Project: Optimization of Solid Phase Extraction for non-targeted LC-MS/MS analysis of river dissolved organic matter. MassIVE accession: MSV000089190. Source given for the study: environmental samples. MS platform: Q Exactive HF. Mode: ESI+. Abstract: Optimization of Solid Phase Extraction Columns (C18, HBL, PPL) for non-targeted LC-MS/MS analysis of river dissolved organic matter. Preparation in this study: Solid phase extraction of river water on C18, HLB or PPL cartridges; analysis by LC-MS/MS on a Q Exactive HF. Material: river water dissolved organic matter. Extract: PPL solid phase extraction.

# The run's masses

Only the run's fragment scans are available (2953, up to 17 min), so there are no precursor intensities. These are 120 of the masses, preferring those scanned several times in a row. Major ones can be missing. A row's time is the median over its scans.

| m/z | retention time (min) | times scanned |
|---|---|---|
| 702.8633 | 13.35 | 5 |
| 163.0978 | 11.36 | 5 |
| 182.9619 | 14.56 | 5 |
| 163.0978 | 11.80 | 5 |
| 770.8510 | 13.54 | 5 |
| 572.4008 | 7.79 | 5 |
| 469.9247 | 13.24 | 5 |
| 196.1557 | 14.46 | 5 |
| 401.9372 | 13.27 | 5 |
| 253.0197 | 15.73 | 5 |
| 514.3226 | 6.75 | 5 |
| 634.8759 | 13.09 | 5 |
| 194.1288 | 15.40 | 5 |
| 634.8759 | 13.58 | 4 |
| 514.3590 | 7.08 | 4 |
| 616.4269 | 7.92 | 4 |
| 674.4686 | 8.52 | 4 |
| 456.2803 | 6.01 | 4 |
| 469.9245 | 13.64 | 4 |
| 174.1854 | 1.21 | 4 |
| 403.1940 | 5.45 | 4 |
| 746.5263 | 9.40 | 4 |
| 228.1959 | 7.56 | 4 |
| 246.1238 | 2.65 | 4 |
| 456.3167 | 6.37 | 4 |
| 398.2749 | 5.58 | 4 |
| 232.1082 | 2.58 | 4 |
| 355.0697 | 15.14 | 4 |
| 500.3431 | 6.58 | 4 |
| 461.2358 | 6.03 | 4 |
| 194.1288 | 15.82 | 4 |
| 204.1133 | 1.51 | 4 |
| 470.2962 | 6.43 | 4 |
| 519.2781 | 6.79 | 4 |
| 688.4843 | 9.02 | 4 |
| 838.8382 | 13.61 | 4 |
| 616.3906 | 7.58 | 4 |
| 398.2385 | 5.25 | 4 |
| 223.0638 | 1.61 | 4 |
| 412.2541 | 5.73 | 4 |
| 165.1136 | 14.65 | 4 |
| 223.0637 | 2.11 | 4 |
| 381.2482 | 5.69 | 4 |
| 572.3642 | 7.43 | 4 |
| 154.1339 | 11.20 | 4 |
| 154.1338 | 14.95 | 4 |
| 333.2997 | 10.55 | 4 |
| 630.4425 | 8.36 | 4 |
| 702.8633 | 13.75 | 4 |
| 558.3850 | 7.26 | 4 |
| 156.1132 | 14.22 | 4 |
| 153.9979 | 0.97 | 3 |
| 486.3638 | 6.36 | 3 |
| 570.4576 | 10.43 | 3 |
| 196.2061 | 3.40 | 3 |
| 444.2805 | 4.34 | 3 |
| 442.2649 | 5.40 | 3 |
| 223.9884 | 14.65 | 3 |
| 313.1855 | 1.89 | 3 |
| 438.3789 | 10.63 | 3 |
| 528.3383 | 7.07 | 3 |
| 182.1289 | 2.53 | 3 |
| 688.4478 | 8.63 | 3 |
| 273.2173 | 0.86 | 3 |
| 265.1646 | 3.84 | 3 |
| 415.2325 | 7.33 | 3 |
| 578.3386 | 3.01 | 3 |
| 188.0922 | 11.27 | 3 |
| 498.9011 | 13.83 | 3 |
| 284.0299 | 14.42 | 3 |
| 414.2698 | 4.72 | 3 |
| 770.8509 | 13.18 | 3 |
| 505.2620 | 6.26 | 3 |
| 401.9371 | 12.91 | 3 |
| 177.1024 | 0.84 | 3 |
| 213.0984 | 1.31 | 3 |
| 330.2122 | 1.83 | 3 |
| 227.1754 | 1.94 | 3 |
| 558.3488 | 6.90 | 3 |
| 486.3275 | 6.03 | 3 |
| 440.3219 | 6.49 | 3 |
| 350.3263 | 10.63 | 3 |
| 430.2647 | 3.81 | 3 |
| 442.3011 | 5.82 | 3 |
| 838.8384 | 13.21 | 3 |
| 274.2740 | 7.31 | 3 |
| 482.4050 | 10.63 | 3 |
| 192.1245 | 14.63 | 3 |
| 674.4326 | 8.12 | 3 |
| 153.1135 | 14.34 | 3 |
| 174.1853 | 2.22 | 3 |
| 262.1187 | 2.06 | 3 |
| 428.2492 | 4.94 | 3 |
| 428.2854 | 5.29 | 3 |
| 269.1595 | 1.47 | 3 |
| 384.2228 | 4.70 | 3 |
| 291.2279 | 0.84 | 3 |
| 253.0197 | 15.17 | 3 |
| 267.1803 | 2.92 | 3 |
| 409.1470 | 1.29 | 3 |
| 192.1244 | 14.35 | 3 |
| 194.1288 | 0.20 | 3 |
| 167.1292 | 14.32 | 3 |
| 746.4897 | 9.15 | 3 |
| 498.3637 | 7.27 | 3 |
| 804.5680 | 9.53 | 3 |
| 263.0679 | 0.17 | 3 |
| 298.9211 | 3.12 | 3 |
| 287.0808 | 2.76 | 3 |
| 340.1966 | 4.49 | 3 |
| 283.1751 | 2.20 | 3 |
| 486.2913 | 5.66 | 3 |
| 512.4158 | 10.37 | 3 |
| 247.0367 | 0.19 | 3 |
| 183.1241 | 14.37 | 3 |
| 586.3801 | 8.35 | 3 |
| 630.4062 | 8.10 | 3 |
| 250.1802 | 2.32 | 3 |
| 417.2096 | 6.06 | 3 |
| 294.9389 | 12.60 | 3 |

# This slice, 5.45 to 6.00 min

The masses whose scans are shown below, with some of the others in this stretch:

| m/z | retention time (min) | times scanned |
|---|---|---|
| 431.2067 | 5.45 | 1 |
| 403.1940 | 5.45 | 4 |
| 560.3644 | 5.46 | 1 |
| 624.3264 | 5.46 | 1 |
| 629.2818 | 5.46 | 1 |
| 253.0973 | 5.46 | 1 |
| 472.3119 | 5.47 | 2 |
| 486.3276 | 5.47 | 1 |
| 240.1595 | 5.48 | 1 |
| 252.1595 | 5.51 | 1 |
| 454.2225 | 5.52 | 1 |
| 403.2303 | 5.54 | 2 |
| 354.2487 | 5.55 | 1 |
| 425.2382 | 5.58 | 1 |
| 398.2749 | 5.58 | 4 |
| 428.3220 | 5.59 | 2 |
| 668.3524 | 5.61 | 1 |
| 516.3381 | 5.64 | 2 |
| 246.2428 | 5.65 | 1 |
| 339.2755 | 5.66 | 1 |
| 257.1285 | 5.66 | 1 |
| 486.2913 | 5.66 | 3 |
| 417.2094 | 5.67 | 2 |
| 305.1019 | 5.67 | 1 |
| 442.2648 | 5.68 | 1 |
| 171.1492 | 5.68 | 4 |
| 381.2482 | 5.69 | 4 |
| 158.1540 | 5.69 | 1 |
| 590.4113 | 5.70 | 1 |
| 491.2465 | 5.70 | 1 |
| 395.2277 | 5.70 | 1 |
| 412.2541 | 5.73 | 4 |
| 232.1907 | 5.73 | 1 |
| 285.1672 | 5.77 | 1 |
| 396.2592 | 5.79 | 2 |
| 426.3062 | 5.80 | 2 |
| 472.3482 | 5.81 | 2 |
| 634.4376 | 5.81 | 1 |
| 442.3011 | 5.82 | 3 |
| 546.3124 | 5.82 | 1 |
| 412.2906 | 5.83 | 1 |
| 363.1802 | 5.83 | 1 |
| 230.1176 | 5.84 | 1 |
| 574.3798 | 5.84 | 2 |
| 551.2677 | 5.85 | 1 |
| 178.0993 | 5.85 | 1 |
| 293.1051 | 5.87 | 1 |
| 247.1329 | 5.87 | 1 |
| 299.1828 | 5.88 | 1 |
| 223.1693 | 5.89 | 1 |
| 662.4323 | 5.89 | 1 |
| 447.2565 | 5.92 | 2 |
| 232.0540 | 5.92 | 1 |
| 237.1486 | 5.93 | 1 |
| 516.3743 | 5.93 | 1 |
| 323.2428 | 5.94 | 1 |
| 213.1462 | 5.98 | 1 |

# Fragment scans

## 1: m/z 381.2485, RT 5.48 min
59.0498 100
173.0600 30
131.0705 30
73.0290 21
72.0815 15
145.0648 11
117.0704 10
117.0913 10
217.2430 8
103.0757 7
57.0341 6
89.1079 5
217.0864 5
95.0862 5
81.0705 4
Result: Ion formula C18H37O8+; adduct and structure open.
Peak assignments: 173.0600 = C11H9O2+; 145.0648 = C10H9O+; 131.0705 = C6H11O3+; 117.0913 = C6H13O2+; 117.0704 = C9H9+; 103.0757 = C5H11O2+; 95.0862 = C7H11+; 81.0705 = C6H9+; 73.0290 = C3H5O2+; 59.0498 = C3H7O+; 57.0341 = C3H5O+

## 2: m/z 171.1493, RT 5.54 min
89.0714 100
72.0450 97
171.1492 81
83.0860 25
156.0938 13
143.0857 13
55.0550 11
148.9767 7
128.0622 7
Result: [M+H]+ of C9H18N2O; best candidate, uncertain: 3-Cyclohexyl-1,1-dimethylurea, CN(C)C(=O)NC1CCCCC1.
Peak assignments: 171.1492 = precursor; 89.0714 = C3H9N2O+ loss of C6H10; 83.0860 = C6H11+ loss of C3H8N2O; 72.0450 = C3H6NO+ loss of C6H13N; 55.0550 = C4H7+
Candidates for C9H18N2O [M+H]+, with the chance of each: 54% 3-Cyclohexyl-1,1-dimethylurea, CN(C)C(=O)NC1CCCCC1; 46% none of these

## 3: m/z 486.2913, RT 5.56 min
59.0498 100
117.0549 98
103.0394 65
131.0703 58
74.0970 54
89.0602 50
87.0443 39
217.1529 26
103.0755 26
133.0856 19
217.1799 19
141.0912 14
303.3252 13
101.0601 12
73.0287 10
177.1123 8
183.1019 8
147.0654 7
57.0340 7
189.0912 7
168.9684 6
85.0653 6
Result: Ion formula C21H44NO11+; adduct and structure open. Class: Carboxylic acids and derivatives.
Peak assignments: 217.1799 = C12H25O3+; 189.0912 = C12H13O2+; 183.1019 = C10H15O3+; 177.1123 = C8H17O4+; 147.0654 = C6H11O4+; 141.0912 = C8H13O2+; 133.0856 = C6H13O3+; 131.0703 = C6H11O3+; 117.0549 = C5H9O3+; 103.0755 = C5H11O2+; 103.0394 = C4H7O3+; 101.0601 = C5H9O2+; 89.0602 = C4H9O2+; 87.0443 = C4H7O2+; 85.0653 = C5H9O+; 73.0287 = C3H5O2+; 59.0498 = C3H7O+; 57.0340 = C3H5O+

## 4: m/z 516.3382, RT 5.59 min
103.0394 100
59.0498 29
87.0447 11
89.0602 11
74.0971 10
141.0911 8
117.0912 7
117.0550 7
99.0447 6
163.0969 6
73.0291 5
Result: C23H50NO11+; most likely C23H46O11 as [M+NH4]+. No structure assigned. Class: Carboxylic acids and derivatives.
Peak assignments: 163.0969 = C7H15O4+; 141.0911 = C8H13O2+; 117.0912 = C6H13O2+; 117.0550 = C5H9O3+; 103.0394 = C4H7O3+; 99.0447 = C5H7O2+; 89.0602 = C4H9O2+; 87.0447 = C4H7O2+; 73.0291 = C3H5O2+; 59.0498 = C3H7O+
Candidates for C23H46O11 [M+NH4]+, with the chance of each: 48% COCCOCCOCCOCCOCCOCCOCCOCCOCC(=O)OC(C)(C)C; 3% CCC(C)COCCOCCOCCOCCOCCOCCOCCOCCOCC(=O)O; 3% CCCCCOCCOCCOCCOCCOCCOCCOCCOCCOCC(=O)O; 46% none of these

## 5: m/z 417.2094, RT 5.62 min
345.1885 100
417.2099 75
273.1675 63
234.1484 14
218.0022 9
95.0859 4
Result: C18H34NaO9+; most likely C18H34O9 as [M+Na]+. No structure assigned.
Peak assignments: 417.2099 = precursor; 345.1885 = C15H30NaO7+ loss of C3H4O2; 273.1675 = C12H26NaO5+; 95.0859 = C7H11+
Candidates for C18H34O9 [M+Na]+, with the chance of each: 9% C=CCOCCOCCOCCOCCOCCOCCOCCC(=O)O; 4% CCCCOCCOCCOCCOCCOCCC(=O)OCCC(=O)O (in silico); 87% none of these

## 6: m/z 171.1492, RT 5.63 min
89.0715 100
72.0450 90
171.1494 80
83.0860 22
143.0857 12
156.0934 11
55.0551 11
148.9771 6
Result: C9H19N2O+; most likely C9H18N2O as [M+H]+. No structure assigned.
Peak assignments: 171.1494 = precursor; 89.0715 = C3H9N2O+ loss of C6H10; 83.0860 = C6H11+ loss of C3H8N2O; 72.0450 = C3H6NO+ loss of C6H13N; 55.0551 = C4H7+
Candidates for C9H18N2O [M+H]+, with the chance of each: 23% 3-Cyclohexyl-1,1-dimethylurea, CN(C)C(=O)NC1CCCCC1; 77% none of these

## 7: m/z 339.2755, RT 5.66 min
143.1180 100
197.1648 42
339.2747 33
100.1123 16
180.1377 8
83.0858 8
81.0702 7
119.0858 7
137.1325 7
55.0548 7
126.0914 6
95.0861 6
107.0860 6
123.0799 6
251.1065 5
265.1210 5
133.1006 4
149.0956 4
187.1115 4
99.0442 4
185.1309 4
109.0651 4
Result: C18H35N4O2+; most likely C18H34N4O2 as [M+H]+. No structure assigned.
Peak assignments: 339.2747 = precursor; 197.1648 = C11H21N2O+; 180.1377 = C11H18NO+; 149.0956 = C10H13O+; 143.1180 = C7H15N2O+; 137.1325 = C10H17+; 133.1006 = C10H13+; 126.0914 = C7H12NO+; 123.0799 = C8H11O+; 119.0858 = C9H11+; 109.0651 = C7H9O+; 107.0860 = C8H11+; 100.1123 = C6H14N+; 99.0442 = C5H7O2+; 95.0861 = C7H11+; 83.0858 = C6H11+; 81.0702 = C6H9+; 55.0548 = C4H7+
Candidates for C18H34N4O2 [M+H]+, with the chance of each: 20% CC1(C)CC(N=C=O)CC(C)(CNC(=O)NCCCCCCN)C1 (in silico); 80% none of these

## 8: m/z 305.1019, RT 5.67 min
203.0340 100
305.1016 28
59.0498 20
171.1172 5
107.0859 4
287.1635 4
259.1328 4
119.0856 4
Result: Tentatively Oxypeucedanin, CC(C)(O)C(O)COc1c2ccoc2cc2oc(=O)ccc12 or a related isomer (C16H16O6, [M+H]+).
Peak assignments: 305.1016 = precursor; 203.0340 = C11H7O4+; 171.1172 = C13H15+; 119.0856 = C9H11+; 107.0859 = C8H11+; 59.0498 = C3H7O+
Candidates for C16H16O6 [M+H]+, with the chance of each: 18% Oxypeucedanin, CC(C)(O)C(O)COc1c2ccoc2cc2oc(=O)ccc12; 82% none of these

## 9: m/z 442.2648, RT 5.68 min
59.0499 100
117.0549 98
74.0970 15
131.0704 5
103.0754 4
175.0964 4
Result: C19H40NO10+; most likely C19H36O10 as [M+NH4]+. No structure assigned. Class: Carboxylic acids and derivatives.
Peak assignments: 175.0964 = C8H15O4+; 131.0704 = C6H11O3+; 117.0549 = C5H9O3+; 103.0754 = C5H11O2+; 59.0499 = C3H7O+
Candidates for C19H36O10 [M+NH4]+, with the chance of each: 13% COC(=O)COCCOCCOCCOCCOCCOCC(=O)OC(C)(C)C; 87% none of these

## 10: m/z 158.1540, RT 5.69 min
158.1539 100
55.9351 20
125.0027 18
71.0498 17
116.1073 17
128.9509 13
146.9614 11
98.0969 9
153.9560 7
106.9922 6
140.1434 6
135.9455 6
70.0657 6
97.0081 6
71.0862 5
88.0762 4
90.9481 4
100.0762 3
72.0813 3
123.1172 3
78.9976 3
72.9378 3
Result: Ion formula probably C9H20NO+. This spectrum alone may not be enough to confirm it.

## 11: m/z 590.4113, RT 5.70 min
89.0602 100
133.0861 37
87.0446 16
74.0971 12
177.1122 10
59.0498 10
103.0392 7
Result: C27H60NO12+; most likely C27H56O12 as [M+NH4]+. No structure assigned. Class: Organooxygen compounds.
Peak assignments: 177.1122 = C8H17O4+; 133.0861 = C6H13O3+; 103.0392 = C4H7O3+; 89.0602 = C4H9O2+; 87.0446 = C4H7O2+; 59.0498 = C3H7O+
Candidates for C27H56O12 [M+NH4]+, with the chance of each: 13% CC(CO)OCC(C)OCC(C)OCC(C)OCC(C)OCCOCCOCCOCCOCCOCCO (in silico); 7% CCC(C)COCCOCCOCCOCCOCCOCCOCCOCCOCCOCCOCCO; 3% CCCCCOCCOCCOCCOCCOCCOCCOCCOCCOCCOCCOCCO; 77% none of these

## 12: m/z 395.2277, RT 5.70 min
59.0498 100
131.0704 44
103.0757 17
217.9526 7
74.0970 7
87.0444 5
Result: Elutes with scan 5, and together they fit one molecule, C18H34O9, as [M+Na]+ there and [M+H]+ here. So this ion is probably C18H35O9+.
Peak assignments: 131.0704 = C6H11O3+; 103.0757 = C5H11O2+; 87.0444 = C4H7O2+; 59.0498 = C3H7O+

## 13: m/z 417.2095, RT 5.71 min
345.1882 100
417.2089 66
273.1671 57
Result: C18H34NaO9+; most likely C18H34O9 as [M+Na]+. No structure assigned.
Peak assignments: 417.2089 = precursor; 345.1882 = C15H30NaO7+ loss of C3H4O2; 273.1671 = C12H26NaO5+
Candidates for C18H34O9 [M+Na]+, with the chance of each: 18% C=CCOCCOCCOCCOCCOCCOCCOCCC(=O)O; 82% none of these

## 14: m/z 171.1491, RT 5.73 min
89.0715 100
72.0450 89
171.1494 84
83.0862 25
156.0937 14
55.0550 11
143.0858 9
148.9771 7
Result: C9H19N2O+; most likely C9H18N2O as [M+H]+. No structure assigned.
Peak assignments: 171.1494 = precursor; 89.0715 = C3H9N2O+ loss of C6H10; 83.0862 = C6H11+ loss of C3H8N2O; 72.0450 = C3H6NO+ loss of C6H13N; 55.0550 = C4H7+
Candidates for C9H18N2O [M+H]+, with the chance of each: 23% 3-Cyclohexyl-1,1-dimethylurea, CN(C)C(=O)NC1CCCCC1; 77% none of these

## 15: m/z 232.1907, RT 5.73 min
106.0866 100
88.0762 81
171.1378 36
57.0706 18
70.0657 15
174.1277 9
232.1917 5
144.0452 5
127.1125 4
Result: Likely N,N-bis(2-hydroxyethyl)octanamide, CCCCCCCC(=O)N(CCO)CCO (C12H25NO3, [M+H]+). Class: Fatty Acyls.
Peak assignments: 232.1917 = precursor; 171.1378 = C10H19O2+ loss of C2H7NO; 127.1125 = C8H15O+ (piece *C(=O)CCCCCCC); 106.0866 = C4H12NO2+ (piece *N(CCO)CCO); 88.0762 = C4H10NO+; 70.0657 = C4H8N+; 57.0706 = C4H9+ (piece *CCCC)
Candidates for C12H25NO3 [M+H]+, with the chance of each: 77% N,N-bis(2-hydroxyethyl)octanamide, CCCCCCCC(=O)N(CCO)CCO; 23% none of these

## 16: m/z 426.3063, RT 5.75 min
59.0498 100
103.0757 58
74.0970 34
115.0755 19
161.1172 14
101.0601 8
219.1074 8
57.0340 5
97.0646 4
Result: Ion formula probably C20H44NO8+.
Peak assignments: 161.1172 = C8H17O3+; 115.0755 = C6H11O2+; 103.0757 = C5H11O2+; 101.0601 = C5H9O2+; 97.0646 = C6H9O+; 59.0498 = C3H7O+; 57.0340 = C3H5O+

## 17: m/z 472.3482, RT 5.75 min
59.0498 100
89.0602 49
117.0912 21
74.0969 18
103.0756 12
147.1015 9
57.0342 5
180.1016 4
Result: C22H50NO9+; most likely C22H46O9 as [M+NH4]+. No structure assigned. Class: Organooxygen compounds.
Peak assignments: 180.1016 = C10H14NO2+; 147.1015 = C7H15O3+; 117.0912 = C6H13O2+; 103.0756 = C5H11O2+; 89.0602 = C4H9O2+; 59.0498 = C3H7O+; 57.0342 = C3H5O+

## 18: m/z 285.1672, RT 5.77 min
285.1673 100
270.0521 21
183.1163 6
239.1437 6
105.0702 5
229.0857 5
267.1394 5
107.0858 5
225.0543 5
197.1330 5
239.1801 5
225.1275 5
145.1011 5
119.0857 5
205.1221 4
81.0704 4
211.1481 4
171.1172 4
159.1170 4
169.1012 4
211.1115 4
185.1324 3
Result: Small ions: 171.1172 C13H15+, 169.1012 C13H13+, 159.1170 C12H15+, 145.1011 C11H13+, 119.0857 C9H11+, 107.0858 C8H11+, 105.0702 C8H9+, 81.0704 C6H9+.

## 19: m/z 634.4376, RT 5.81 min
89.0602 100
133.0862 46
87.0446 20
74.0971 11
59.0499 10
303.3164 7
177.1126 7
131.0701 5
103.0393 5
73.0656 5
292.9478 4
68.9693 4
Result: Ion formula probably C29H64NO13+.
Peak assignments: 177.1126 = C8H17O4+; 133.0862 = C6H13O3+; 131.0701 = C6H11O3+; 103.0393 = C4H7O3+; 89.0602 = C4H9O2+; 87.0446 = C4H7O2+; 73.0656 = C4H9O+; 59.0499 = C3H7O+
Candidates for C29H60O13 [M+NH4]+, with the chance of each: 13% CC(CO)OCC(C)OCC(C)OCC(C)OCC(C)OCCOCCOCCOCCOCCOCCOCCO (in silico); 4% CCC(C)COCCOCCOCCOCCOCCOCCOCCOCCOCCOCCOCCOCCO; 83% none of these

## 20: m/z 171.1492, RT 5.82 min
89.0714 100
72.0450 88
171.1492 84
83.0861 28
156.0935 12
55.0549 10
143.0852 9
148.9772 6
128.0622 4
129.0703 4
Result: C9H19N2O+; most likely C9H18N2O as [M+H]+. No structure assigned.
Peak assignments: 171.1492 = precursor; 89.0714 = C3H9N2O+ loss of C6H10; 83.0861 = C6H11+ loss of C3H8N2O; 72.0450 = C3H6NO+ loss of C6H13N; 55.0549 = C4H7+
Candidates for C9H18N2O [M+H]+, with the chance of each: 24% 3-Cyclohexyl-1,1-dimethylurea, CN(C)C(=O)NC1CCCCC1; 76% none of these

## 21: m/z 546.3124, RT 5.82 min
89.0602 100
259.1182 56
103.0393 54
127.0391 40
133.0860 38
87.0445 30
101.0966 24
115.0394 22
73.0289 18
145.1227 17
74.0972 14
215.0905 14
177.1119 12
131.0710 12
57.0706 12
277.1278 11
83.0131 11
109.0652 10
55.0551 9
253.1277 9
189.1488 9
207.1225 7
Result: Candidate ion formulas, none certain: C23H48NO13+, score 0.61. Assuming C23H48NO13+: fragments: 277.1278 C12H21O7+, 259.1182 C12H19O6+, 253.1277 C10H21O7+, 207.1225 C9H19O5+, 189.1488 C10H21O3+, 177.1119 C8H17O4+, 145.1227 C8H17O2+, 133.0860 C6H13O3+, 131.0710 C6H11O3+, 127.0391 C6H7O3+, 115.0394 C5H7O3+, 109.0652 C7H9O+, 103.0393 C4H7O3+, 101.0966 C6H13O+, 89.0602 C4H9O2+, 87.0445 C4H7O2+, 83.0131 C4H3O2+, 73.0289 C3H5O2+, 57.0706 C4H9+, 55.0551 C4H7+.

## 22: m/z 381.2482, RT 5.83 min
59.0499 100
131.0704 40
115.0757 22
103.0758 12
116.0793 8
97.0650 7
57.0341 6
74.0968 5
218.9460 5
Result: C18H37O8+; most likely C18H36O8 as [M+H]+. No structure assigned. Class: Organooxygen compounds.
Peak assignments: 131.0704 = C6H11O3+; 115.0757 = C6H11O2+; 103.0758 = C5H11O2+; 97.0650 = C6H9O+; 59.0499 = C3H7O+; 57.0341 = C3H5O+
Candidates for C18H36O8 [M+H]+, with the chance of each: 14% CC(O)COC(C)COC(C)COC(C)C(=O)OC(C)COC(C)CO; 5% CC(O)COC(C)COC(C)COC(C)COC(C)COC(C)C(=O)O (in silico); 81% none of these

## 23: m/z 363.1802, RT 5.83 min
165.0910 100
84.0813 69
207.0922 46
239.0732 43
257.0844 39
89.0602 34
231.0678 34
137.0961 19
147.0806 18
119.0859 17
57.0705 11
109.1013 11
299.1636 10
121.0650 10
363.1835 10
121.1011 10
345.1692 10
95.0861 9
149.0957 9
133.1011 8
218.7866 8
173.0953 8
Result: Mass differences fit CH2O2 + H2O to 299.1636. Small ions: 137.0961 C9H13O+, 133.1011 C10H13+, 121.1011 C9H13+, 121.0650 C8H9O+, 119.0859 C9H11+, 109.1013 C8H13+, 95.0861 C7H11+, 89.0602 C4H9O2+, 84.0813 C5H10N+. Often a marker: 89.0602 (polyethylene glycol unit), 84.0813 (lysine or pipecolate immonium); isomers are possible.

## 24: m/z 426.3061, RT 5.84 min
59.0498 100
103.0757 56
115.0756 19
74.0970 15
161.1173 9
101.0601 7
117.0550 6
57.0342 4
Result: C20H44NO8+; most likely C20H40O8 as [M+NH4]+. No structure assigned.
Peak assignments: 161.1173 = C8H17O3+; 117.0550 = C5H9O3+; 115.0756 = C6H11O2+; 103.0757 = C5H11O2+; 101.0601 = C5H9O2+; 59.0498 = C3H7O+; 57.0342 = C3H5O+

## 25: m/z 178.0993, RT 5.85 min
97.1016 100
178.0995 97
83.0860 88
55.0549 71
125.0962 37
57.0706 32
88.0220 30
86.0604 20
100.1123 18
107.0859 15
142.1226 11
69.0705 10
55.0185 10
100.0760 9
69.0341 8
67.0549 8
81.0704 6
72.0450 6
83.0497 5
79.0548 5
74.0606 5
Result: C8H17ClNO+; most likely C8H16ClNO as [M+H]+. No structure assigned.
Peak assignments: 178.0995 = precursor; 142.1226 = C8H16NO+ loss of HCl; 100.1123 = C6H14N+ loss of C2H3ClO; 100.0760 = C5H10NO+ loss of C3H7Cl; 97.1016 = C7H13+ loss of CH4ClNO; 86.0604 = C4H8NO+ loss of C4H9Cl; 83.0860 = C6H11+ loss of C2H6ClNO; 83.0497 = C5H7O+; 81.0704 = C6H9+; 79.0548 = C6H7+; 74.0606 = C3H8NO+; 72.0450 = C3H6NO+; 69.0705 = C5H9+; 69.0341 = C4H5O+; 67.0549 = C5H7+; 57.0706 = C4H9+; 55.0549 = C4H7+; 55.0185 = C3H3O+
Candidates for C8H16ClNO [M+H]+, with the chance of each: 34% 8-chlorooctanamide, NC(=O)CCCCCCCCl; 6% 3-chlorooctanamide, CCCCCC(Cl)CC(N)=O; 60% none of these

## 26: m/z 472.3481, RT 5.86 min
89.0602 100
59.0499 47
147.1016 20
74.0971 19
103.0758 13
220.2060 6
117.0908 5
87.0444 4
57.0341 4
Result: C22H50NO9+; most likely C22H46O9 as [M+NH4]+. No structure assigned. Class: Organooxygen compounds.
Peak assignments: 220.2060 = C15H26N+; 147.1016 = C7H15O3+; 117.0908 = C6H13O2+; 103.0758 = C5H11O2+; 89.0602 = C4H9O2+; 87.0444 = C4H7O2+; 59.0499 = C3H7O+; 57.0341 = C3H5O+

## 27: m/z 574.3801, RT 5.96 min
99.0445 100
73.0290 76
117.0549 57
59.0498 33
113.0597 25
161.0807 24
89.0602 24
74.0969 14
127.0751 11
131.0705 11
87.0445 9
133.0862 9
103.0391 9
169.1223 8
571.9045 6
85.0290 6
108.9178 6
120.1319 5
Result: Ion formula probably C26H56NO12+.
Peak assignments: 169.1223 = C10H17O2+; 161.0807 = C7H13O4+; 133.0862 = C6H13O3+; 131.0705 = C6H11O3+; 127.0751 = C7H11O2+; 117.0549 = C5H9O3+; 113.0597 = C6H9O2+; 103.0391 = C4H7O3+; 99.0445 = C5H7O2+; 89.0602 = C4H9O2+; 87.0445 = C4H7O2+; 85.0290 = C4H5O2+; 73.0290 = C3H5O2+; 59.0498 = C3H7O+

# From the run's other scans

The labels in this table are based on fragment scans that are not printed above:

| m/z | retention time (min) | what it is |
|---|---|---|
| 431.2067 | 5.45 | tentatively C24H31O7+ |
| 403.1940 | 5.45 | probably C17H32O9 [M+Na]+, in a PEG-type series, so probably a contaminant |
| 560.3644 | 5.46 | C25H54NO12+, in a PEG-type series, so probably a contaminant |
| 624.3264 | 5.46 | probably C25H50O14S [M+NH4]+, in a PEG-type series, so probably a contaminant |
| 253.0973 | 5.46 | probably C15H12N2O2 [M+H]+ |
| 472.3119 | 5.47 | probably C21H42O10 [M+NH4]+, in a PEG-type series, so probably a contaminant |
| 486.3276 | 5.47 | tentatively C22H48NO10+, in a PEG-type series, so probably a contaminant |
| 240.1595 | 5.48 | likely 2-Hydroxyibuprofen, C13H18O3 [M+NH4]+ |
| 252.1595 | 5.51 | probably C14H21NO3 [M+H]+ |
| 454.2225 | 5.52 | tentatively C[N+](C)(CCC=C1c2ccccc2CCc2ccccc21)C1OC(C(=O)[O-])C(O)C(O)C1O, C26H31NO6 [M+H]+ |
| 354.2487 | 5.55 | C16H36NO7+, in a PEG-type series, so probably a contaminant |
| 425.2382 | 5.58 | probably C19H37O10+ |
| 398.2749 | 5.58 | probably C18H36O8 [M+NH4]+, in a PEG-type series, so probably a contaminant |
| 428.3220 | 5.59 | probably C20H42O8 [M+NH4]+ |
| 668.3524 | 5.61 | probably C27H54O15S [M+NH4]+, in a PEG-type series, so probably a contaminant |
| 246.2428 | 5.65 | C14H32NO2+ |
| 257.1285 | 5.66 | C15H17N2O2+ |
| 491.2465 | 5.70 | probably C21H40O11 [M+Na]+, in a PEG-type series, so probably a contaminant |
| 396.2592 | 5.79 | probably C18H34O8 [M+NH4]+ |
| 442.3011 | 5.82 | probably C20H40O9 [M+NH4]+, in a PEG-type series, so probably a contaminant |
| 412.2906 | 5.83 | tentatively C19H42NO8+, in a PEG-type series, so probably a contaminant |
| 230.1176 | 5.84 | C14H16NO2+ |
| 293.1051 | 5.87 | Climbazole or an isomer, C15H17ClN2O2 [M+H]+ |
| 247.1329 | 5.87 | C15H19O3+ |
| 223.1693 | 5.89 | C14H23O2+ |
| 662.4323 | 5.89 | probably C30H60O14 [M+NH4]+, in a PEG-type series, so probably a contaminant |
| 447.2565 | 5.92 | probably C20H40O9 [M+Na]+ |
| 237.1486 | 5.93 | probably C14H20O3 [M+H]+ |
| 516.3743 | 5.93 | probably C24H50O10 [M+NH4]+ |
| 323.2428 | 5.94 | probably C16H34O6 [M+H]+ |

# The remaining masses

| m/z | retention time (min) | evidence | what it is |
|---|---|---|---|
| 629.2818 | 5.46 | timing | probably [M+Na]+ of the molecule that gives 624.3264 (C25H50O14S), in a PEG-type series, so probably a contaminant |
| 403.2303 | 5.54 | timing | probably [M+Na]+ of the molecule that gives 398.2749 (C18H36O8), in a PEG-type series, so probably a contaminant |
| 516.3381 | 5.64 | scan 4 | probably C23H46O11 [M+NH4]+, in a PEG-type series, so probably a contaminant |
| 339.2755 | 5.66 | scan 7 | probably C18H34N4O2 [M+H]+ |
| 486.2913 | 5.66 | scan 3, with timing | probably [M+NH4]+ of the molecule that gives 491.2465 (C21H40O11), in a PEG-type series, so probably a contaminant |
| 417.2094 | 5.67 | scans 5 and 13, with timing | probably [M+Na]+ of the molecule that gives 395.2277 (C18H34O9) |
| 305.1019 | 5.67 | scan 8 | tentatively Oxypeucedanin or an isomer, C16H16O6 [M+H]+ |
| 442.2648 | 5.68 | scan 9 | probably C19H36O10 [M+NH4]+ |
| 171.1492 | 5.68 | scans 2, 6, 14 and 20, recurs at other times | tentatively 3-Cyclohexyl-1,1-dimethylurea, C9H18N2O [M+H]+ (perhaps background, or a peak's tail) |
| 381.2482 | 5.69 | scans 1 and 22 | probably C18H36O8 [M+H]+ |
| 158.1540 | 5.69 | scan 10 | tentatively C9H20NO+ |
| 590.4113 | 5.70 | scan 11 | probably C27H56O12 [M+NH4]+, in a PEG-type series, so probably a contaminant |
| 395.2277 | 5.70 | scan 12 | probably C18H34O9 [M+H]+ |
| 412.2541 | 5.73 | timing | probably [M+NH4]+ of the molecule that gives 395.2277 (C18H34O9) |
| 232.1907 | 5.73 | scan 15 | likely N,N-bis(2-hydroxyethyl)octanamide, C12H25NO3 [M+H]+, usually a lab contaminant |
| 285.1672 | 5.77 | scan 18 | unknown |
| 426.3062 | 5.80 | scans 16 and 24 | probably C20H40O8 [M+NH4]+ |
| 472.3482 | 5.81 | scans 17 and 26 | probably C22H46O9 [M+NH4]+ |
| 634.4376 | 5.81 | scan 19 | tentatively C29H64NO13+, in a PEG-type series, so probably a contaminant |
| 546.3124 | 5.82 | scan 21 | unknown |
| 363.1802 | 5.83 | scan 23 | unknown |
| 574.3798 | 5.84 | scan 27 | tentatively C26H56NO12+, in a PEG-type series, so probably a contaminant |
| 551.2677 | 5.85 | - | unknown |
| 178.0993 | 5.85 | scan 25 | probably C8H16ClNO [M+H]+ |
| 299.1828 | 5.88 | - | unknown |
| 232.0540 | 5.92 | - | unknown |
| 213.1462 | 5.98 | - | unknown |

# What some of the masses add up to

- At 5.46 min, 2 masses probably come from one molecule, C25H50O14S, in a PEG-type series, so probably a contaminant: 624.3264 [M+NH4]+ and 629.2818 [M+Na]+.
- At 5.58 min, 2 masses probably come from one molecule, C18H36O8, in a PEG-type series, so probably a contaminant: 398.2749 [M+NH4]+ and 403.2303 [M+Na]+.
- At 5.70 min, 2 masses probably come from one molecule, C21H40O11, in a PEG-type series, so probably a contaminant: 491.2465 [M+Na]+ and 486.2913 [M+NH4]+.
- At 5.70 min, 3 masses probably come from one molecule, C18H34O9: 395.2277 [M+H]+, 417.2094 [M+Na]+ and 412.2541 [M+NH4]+.